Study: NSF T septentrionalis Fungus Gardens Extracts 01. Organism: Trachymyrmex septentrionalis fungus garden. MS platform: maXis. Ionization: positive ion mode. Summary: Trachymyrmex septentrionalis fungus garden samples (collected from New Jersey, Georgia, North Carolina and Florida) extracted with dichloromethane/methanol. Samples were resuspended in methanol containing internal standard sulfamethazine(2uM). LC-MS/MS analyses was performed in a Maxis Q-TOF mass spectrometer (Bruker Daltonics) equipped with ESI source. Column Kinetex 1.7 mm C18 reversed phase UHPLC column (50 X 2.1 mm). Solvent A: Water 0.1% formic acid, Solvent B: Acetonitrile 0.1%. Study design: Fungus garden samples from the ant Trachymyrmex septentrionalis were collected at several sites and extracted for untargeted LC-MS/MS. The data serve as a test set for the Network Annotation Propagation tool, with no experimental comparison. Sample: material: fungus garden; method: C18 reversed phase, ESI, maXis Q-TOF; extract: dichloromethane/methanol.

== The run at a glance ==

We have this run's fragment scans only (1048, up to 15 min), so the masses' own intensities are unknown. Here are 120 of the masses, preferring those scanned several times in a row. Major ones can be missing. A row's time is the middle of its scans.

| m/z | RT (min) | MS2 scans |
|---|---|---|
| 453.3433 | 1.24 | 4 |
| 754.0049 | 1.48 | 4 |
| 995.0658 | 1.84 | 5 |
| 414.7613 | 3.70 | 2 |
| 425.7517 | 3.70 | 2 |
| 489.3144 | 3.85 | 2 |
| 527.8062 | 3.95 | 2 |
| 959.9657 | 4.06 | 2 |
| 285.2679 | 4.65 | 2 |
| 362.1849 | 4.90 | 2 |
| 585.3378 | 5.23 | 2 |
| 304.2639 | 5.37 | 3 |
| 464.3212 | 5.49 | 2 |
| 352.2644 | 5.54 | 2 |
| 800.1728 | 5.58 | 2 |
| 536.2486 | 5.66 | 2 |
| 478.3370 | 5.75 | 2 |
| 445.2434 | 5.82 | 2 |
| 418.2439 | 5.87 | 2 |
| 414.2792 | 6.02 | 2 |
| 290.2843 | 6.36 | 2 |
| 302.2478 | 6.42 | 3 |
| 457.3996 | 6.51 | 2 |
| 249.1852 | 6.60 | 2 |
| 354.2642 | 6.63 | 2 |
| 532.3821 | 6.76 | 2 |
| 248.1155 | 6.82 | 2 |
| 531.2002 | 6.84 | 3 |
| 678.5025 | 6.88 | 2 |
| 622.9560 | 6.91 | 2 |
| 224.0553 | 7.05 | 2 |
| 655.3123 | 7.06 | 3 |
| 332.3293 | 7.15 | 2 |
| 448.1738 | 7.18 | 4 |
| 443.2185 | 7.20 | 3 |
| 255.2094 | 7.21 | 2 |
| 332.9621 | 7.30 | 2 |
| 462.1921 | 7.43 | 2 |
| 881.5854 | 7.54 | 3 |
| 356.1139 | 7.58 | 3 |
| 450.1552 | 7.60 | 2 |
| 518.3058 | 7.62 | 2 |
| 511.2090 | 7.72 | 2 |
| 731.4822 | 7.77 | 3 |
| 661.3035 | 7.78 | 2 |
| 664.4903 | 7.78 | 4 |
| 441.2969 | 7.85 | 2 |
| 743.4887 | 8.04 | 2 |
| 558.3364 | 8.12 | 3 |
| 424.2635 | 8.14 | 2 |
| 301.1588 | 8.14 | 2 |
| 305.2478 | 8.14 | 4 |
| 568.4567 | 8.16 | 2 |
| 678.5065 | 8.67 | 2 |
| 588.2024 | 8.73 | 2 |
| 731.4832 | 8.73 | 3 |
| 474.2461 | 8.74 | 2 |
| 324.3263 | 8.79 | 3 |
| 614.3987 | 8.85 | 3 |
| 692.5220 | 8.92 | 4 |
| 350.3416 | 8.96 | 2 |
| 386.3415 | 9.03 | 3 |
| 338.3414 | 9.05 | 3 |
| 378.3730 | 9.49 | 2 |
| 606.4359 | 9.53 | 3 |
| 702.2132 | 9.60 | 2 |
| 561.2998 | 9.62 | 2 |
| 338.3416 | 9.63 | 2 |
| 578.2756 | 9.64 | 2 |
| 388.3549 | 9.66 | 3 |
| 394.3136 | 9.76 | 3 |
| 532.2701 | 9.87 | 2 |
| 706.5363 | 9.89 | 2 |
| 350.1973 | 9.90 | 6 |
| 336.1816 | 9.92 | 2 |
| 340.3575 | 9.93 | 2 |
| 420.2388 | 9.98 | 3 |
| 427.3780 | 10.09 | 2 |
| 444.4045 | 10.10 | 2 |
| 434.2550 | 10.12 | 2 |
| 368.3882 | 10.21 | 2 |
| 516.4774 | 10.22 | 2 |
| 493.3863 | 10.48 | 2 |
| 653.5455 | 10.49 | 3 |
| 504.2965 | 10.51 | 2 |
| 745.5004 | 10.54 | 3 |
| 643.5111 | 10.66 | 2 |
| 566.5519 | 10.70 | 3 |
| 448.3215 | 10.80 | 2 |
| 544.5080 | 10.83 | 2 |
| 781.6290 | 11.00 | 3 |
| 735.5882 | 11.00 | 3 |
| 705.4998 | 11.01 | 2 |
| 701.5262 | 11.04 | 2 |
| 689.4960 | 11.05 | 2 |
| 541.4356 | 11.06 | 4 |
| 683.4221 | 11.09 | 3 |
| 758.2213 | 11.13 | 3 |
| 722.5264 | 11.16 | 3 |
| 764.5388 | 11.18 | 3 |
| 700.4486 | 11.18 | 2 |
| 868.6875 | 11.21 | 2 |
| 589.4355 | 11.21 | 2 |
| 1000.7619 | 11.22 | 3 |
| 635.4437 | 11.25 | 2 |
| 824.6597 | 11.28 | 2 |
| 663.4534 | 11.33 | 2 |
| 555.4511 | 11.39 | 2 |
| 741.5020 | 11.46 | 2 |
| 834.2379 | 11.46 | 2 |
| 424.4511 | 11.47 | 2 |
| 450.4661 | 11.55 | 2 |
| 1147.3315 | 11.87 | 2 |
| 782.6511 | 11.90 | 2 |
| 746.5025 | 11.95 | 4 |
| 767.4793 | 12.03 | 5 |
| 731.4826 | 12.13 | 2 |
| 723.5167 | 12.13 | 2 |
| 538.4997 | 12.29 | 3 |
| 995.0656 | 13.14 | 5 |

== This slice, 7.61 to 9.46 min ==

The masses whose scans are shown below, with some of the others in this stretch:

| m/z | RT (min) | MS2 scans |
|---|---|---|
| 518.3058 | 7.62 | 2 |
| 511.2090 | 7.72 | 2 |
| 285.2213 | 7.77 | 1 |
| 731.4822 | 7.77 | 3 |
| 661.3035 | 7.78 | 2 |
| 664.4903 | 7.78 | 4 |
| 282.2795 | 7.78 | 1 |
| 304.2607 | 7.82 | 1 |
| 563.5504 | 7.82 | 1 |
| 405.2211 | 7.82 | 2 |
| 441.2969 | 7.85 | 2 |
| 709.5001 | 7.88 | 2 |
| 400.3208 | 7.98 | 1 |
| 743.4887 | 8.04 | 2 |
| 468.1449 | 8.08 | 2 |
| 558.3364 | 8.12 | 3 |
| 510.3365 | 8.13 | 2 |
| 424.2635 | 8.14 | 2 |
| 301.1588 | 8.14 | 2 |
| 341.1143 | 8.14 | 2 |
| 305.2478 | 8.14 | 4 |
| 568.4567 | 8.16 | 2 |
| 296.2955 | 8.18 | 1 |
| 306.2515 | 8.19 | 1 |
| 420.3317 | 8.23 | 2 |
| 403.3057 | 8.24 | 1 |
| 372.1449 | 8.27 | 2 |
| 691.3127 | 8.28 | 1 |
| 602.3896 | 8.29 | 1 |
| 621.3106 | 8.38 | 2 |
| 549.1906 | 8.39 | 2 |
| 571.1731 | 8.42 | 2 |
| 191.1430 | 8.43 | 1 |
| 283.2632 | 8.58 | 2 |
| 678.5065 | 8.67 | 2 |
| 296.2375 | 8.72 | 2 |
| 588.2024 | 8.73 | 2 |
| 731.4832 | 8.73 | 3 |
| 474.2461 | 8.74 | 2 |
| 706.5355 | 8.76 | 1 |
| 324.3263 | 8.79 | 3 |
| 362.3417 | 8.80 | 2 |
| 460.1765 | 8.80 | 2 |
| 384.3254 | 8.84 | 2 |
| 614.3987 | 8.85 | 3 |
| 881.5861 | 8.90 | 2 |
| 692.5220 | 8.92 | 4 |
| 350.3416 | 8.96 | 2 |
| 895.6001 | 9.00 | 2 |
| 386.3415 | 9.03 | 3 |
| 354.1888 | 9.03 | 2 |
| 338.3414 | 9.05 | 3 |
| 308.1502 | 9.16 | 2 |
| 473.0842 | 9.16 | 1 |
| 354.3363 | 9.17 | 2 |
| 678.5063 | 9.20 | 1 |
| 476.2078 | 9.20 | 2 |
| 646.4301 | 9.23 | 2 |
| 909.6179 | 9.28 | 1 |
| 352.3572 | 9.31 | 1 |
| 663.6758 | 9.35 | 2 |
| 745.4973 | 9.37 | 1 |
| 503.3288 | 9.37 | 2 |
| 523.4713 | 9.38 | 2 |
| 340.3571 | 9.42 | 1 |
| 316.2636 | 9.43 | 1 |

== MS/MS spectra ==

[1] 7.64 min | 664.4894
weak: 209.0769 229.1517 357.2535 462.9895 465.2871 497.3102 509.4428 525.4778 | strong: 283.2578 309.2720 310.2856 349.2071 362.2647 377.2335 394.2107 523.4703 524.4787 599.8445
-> Ion formula probably C35H71NO8P+.
Assigned peaks:
523.4703 C33H63O4+
357.2535 C20H38O3P+

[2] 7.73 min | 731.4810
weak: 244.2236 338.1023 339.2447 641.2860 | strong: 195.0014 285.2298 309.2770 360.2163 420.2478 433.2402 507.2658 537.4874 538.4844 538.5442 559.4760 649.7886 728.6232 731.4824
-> Ion formula probably C37H73NaO10P+. This scan alone may not settle the call.

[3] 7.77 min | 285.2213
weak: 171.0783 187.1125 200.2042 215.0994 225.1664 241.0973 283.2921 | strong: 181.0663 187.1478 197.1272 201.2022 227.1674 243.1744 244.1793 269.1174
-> Ion formula probably C20H29O+.

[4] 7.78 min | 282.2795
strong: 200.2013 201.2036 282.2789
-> The ion is C18H36NO+.
Assigned peaks:
282.2789 precursor
200.2013 C12H26NO+ (loss of C6H10)

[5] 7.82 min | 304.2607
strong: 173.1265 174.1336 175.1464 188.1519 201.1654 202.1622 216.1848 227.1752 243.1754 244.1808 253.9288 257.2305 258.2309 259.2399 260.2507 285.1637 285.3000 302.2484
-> The ion is C18H35NNaO+. Another ion of the same compound would help confirm this. Some main peaks are unassigned, so the spectrum may be mixed.

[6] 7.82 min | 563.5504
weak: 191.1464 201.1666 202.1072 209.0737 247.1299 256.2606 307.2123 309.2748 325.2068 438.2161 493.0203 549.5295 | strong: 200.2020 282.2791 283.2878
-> Ion formula probably C36H71N2O2+. This scan alone may not settle the call.
Assigned peaks:
282.2791 C18H36NO+

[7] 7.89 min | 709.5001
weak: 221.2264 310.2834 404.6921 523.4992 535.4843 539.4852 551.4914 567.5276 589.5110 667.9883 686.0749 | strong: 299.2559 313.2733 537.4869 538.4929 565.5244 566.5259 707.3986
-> C37H74O10P+; most likely C37H73O10P as [M+H]+. No structure assigned.
Assigned peaks:
537.4869 C34H65O4+
535.4843 C31H68O4P+
313.2733 C19H37O3+
221.2264 C16H29+

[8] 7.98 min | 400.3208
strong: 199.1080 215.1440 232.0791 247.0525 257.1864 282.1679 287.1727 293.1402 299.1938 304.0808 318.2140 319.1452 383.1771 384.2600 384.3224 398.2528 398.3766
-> Ion formula probably C26H42NO2+. This scan alone may not settle the call.

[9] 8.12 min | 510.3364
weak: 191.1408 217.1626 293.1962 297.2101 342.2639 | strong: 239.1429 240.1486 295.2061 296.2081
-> C35H44NO2+; most likely C35H40O2 as [M+NH4]+. No structure assigned. This scan alone may not settle the call.
Assigned peaks:
295.2061 C21H27O+
239.1429 C17H19O+

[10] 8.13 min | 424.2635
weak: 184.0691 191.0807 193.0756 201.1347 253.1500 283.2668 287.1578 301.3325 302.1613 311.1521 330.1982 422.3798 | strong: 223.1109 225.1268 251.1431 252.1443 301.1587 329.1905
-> C30H34NO+; most likely C30H30O as [M+NH4]+. No structure assigned.
Chance of each structure for C30H30O [M+NH4]+:
2,4,6-tris(1-phenylethyl)phenol, CC(c1ccccc1)c1cc(C(C)c2ccccc2)c(O)c(C(C)c2ccccc2)c1 29%
2,3,6-tris(1-phenylethyl)phenol, CC(c1ccccc1)c1ccc(C(C)c2ccccc2)c(C(C)c2ccccc2)c1O 8%
2,4,5-tris(1-phenylethyl)phenol, CC(c1ccccc1)c1cc(C(C)c2ccccc2)c(C(C)c2ccccc2)cc1O 7%
other 56%
Assigned peaks:
329.1905 C24H25O+ (loss of C6H9N)
301.1587 C22H21O+
251.1431 C18H19O+
225.1268 C16H17O+
223.1109 C16H15O+

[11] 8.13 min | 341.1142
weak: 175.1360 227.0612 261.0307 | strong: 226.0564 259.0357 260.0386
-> C19H21N2S2+; most likely C19H20N2S2 as [M+H]+. No structure assigned. Class: Benzothiazoles.
Assigned peaks:
259.0357 C13H11N2S2+ (loss of C6H10)
226.0564 C13H10N2S+•

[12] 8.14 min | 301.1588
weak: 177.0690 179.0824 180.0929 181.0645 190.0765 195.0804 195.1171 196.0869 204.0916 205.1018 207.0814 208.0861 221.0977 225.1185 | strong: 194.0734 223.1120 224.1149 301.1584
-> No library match. Tentative formulas, best first: C22H21O+ 0.80. If C22H21O+: assigned product ions: 223.1120 C16H15O+, 205.1018 C16H13+, 195.1171 C15H15+, 195.0804 C14H11O+, 181.0645 C13H9O+. Neutral losses: C6H6 to 223.1120.

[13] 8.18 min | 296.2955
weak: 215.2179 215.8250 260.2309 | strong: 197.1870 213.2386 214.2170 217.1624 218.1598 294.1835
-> Ion formula probably C19H38NO+. This scan alone may not settle the call. Some main peaks are unassigned, so the spectrum may be mixed.

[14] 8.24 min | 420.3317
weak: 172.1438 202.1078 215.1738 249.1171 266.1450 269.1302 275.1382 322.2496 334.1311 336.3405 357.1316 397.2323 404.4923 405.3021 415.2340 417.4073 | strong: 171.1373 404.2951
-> Ion formula probably C22H46NO6+. This scan alone may not settle the call.
Assigned peaks:
202.1078 C9H16NO4+
171.1373 C10H19O2+

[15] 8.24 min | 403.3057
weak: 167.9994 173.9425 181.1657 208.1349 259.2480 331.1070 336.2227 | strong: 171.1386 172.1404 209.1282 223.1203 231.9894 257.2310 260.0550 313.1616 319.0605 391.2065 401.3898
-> Ion formula probably C22H43O6+. This scan alone may not settle the call.

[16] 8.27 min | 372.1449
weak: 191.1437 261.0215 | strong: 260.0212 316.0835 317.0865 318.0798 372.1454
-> C21H26NOS2+; most likely C21H25NOS2 as [M+H]+. No structure assigned. Class: Benzothiazoles.
Chance of each structure for C21H25NOS2 [M+H]+:
CC(C)(C)c1cc(Sc2nc3ccccc3s2)cc(C(C)(C)C)c1O (in silico) 19%
CC(C)(C)c1cc(Sc2nc3ccccc3s2)c(O)c(C(C)(C)C)c1 (in silico) 4%
other 77%
Assigned peaks:
372.1454 precursor
316.0835 C17H18NOS2+ (loss of C4H8)
191.1437 C13H19O+

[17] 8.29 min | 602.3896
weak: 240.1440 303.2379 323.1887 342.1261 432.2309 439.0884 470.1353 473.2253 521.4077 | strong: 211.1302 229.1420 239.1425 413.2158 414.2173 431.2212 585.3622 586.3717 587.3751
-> Level 4: C30H53N5O6 | [M+Na]+.
Assigned peaks:
586.3717 C30H51N4NaO6+•
585.3622 C30H50N4NaO6+ (loss of NH3)
521.4077 C29H53N4O4+ (loss of CNNaO2)
413.2158 C20H30N4NaO4+
303.2379 C14H31N4O3+
239.1425 C17H19O+
229.1420 C11H18N4Na+
211.1302 C10H20NaO3+

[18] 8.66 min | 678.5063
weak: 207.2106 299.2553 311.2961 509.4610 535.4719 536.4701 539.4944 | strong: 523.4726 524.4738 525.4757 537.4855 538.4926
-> Lipid: PE 31:0 (C36H72NO8P, [M+H]+).
Assigned peaks:
537.4855 C34H65O4+
535.4719 C34H63O4+
523.4726 C33H63O4+

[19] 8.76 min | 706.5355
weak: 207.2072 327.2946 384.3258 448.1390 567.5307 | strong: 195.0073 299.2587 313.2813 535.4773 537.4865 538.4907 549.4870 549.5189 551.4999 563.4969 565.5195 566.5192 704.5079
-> Level 3: PE 33:0 | C38H76NO8P | [M+H]+.
Assigned peaks:
565.5195 C36H69O4+
549.4870 C35H65O4+
537.4865 C34H65O4+
384.3258 C26H42NO+
299.2587 C18H35O3+

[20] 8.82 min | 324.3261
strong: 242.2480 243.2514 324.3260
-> C21H42NO+; most likely C21H41NO as [M+H]+. No structure assigned.
Chance of each structure for C21H41NO [M+H]+:
CCCCCCCCCCCCCCC(=O)NC1CCCCC1 (in silico) 10%
other 90%
Assigned peaks:
324.3260 precursor
242.2480 C15H32NO+ (loss of C6H10)

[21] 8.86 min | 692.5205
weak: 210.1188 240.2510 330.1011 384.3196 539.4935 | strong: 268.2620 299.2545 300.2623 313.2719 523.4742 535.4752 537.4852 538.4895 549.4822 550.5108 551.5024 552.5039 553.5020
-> Lipid: PE 32:0 (C37H74NO8P, [M+H]+).
Assigned peaks:
551.5024 C35H67O4+
537.4852 C34H65O4+
523.4742 C36H61NO+•
268.2620 C17H34NO+

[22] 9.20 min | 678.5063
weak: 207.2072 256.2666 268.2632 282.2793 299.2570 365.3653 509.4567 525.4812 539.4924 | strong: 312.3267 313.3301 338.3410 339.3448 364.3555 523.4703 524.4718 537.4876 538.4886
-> phosphatidylethanolamine; PE 31:0; C36H72NO8P; [M+H]+.
Assigned peaks:
537.4876 C34H65O4+
523.4703 C33H63O4+
509.4567 C32H61O4+
364.3555 C24H46NO+
338.3410 C22H44NO+
312.3267 C20H42NO+
299.2570 C18H35O3+
282.2793 C18H36NO+
268.2632 C17H34NO+

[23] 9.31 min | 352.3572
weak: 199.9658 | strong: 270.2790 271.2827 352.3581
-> C23H46NO+; most likely C23H45NO as [M+H]+. No structure assigned.
Chance of each structure for C23H45NO [M+H]+:
N-cyclohexylheptadecanamide, CCCCCCCCCCCCCCCCC(=O)NC1CCCCC1 25%
CCCCCCCCCCCCCCCC(=O)N(C)C1CCCCC1 (in silico) 4%
other 71%
Assigned peaks:
352.3581 precursor
270.2790 C17H36NO+ (loss of C6H10)

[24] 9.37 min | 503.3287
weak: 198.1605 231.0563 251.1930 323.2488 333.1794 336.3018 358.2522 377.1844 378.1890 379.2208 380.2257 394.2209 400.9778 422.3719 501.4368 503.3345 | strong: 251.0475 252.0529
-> Ion formula probably C30H48O4P+. Class: Organic phosphoric acids and derivatives.
Chance of each structure for C30H47O4P [M+H]+:
bis(4-nonylphenyl) hydrogen phosphate, CCCCCCCCCc1ccc(OP(=O)(O)Oc2ccc(CCCCCCCCC)cc2)cc1 38%
dinonyl (2-phenylphenyl) phosphate, CCCCCCCCCOP(=O)(OCCCCCCCCC)Oc1ccccc1-c1ccccc1 13%
2-heptylundecyl diphenyl phosphate, CCCCCCCCCC(CCCCCCC)COP(=O)(Oc1ccccc1)Oc1ccccc1 6%
other 43%
Assigned peaks:
251.0475 C12H12O4P+

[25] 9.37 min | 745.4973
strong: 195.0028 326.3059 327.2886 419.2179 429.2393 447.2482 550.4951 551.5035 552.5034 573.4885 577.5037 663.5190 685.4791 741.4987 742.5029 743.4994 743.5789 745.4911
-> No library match. Tentative formulas, best first: C38H75NaO10P+ 0.28.

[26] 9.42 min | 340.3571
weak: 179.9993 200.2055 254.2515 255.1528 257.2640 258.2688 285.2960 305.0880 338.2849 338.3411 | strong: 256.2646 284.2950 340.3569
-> Ion formula probably C22H46NO+. This spectrum alone may not be enough to confirm it.

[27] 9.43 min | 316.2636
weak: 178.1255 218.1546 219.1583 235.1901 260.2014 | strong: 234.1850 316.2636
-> C21H34NO+; most likely C21H33NO as [M+H]+. No structure assigned.
Chance of each structure for C21H33NO [M+H]+:
2,6-ditert-butyl-4-(cyclohexyliminomethyl)phenol, CC(C)(C)c1cc(C=NC2CCCCC2)cc(C(C)(C)C)c1O 28%
2,4-ditert-butyl-6-(cyclohexyliminomethyl)phenol, CC(C)(C)c1cc(C=NC2CCCCC2)c(O)c(C(C)(C)C)c1 26%
other 46%
Assigned peaks:
316.2636 precursor
260.2014 C17H26NO+ (loss of C4H8)
234.1850 C15H24NO+ (loss of C6H10)
218.1546 C14H20NO+ (loss of C7H14)

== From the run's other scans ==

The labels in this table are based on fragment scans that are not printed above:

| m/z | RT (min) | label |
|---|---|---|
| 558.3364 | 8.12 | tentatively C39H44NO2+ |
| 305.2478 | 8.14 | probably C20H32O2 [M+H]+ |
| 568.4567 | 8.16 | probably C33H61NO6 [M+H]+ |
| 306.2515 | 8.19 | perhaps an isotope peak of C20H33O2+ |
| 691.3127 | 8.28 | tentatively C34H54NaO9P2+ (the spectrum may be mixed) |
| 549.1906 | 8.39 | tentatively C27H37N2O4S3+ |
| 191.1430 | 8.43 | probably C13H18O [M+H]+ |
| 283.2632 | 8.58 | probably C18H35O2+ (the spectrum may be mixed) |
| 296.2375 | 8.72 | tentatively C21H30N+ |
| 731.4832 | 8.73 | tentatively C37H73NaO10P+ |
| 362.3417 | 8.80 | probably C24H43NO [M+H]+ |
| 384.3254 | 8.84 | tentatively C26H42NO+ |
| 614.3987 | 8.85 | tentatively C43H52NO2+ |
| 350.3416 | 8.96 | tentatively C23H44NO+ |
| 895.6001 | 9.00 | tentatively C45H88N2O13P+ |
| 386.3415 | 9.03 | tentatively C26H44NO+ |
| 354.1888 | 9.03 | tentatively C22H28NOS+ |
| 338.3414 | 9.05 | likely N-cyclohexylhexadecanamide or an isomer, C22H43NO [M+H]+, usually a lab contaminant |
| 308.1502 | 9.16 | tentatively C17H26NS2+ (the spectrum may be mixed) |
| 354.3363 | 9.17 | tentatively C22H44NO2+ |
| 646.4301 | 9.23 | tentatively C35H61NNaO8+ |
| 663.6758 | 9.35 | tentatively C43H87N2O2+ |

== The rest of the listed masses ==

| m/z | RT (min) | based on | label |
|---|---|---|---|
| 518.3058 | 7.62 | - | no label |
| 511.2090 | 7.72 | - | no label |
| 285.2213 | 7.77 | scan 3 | tentatively C20H29O+ |
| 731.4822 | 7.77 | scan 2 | tentatively C37H73NaO10P+ |
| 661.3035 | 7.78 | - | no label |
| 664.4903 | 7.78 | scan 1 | tentatively C35H71NO8P+ |
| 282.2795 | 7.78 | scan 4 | C18H36NO+ |
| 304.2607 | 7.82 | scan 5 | probably C18H35NNaO+ (the spectrum may be mixed) |
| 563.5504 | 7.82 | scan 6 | tentatively C36H71N2O2+ |
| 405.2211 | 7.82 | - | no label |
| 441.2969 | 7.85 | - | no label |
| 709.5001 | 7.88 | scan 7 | probably C37H73O10P [M+H]+ |
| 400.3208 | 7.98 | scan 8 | tentatively C26H42NO2+ |
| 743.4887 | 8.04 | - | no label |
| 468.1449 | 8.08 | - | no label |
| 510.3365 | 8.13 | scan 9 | probably C35H40O2 [M+NH4]+ |
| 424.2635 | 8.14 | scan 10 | probably C30H30O [M+NH4]+ |
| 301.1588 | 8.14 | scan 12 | no label |
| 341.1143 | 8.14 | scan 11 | probably C19H20N2S2 [M+H]+ |
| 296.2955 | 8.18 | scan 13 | tentatively C19H38NO+ (the spectrum may be mixed) |
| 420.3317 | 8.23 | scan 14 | tentatively C22H46NO6+ |
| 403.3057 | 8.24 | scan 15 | tentatively C22H43O6+ |
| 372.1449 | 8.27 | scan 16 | probably C21H25NOS2 [M+H]+ |
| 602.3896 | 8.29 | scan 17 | probably C30H53N5O6 [M+Na]+ |
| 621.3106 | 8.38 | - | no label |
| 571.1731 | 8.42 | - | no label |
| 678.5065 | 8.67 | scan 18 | PE 31:0, C36H72NO8P [M+H]+ |
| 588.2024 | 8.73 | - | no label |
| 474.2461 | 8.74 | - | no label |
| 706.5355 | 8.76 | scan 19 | PE 33:0, C38H76NO8P [M+H]+ |
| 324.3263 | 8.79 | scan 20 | probably C21H41NO [M+H]+ |
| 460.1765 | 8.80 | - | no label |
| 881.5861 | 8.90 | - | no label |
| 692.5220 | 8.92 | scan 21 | PE 32:0, C37H74NO8P [M+H]+ |
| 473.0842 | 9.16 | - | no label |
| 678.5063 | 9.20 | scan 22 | PE 31:0, C36H72NO8P [M+H]+ |
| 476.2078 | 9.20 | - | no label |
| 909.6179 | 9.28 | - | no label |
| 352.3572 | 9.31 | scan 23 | probably C23H45NO [M+H]+ |
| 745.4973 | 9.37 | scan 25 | no label |
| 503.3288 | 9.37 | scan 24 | tentatively C30H48O4P+ |
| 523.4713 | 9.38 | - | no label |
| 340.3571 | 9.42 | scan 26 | tentatively C22H46NO+ |
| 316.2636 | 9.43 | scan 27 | probably C21H33NO [M+H]+ |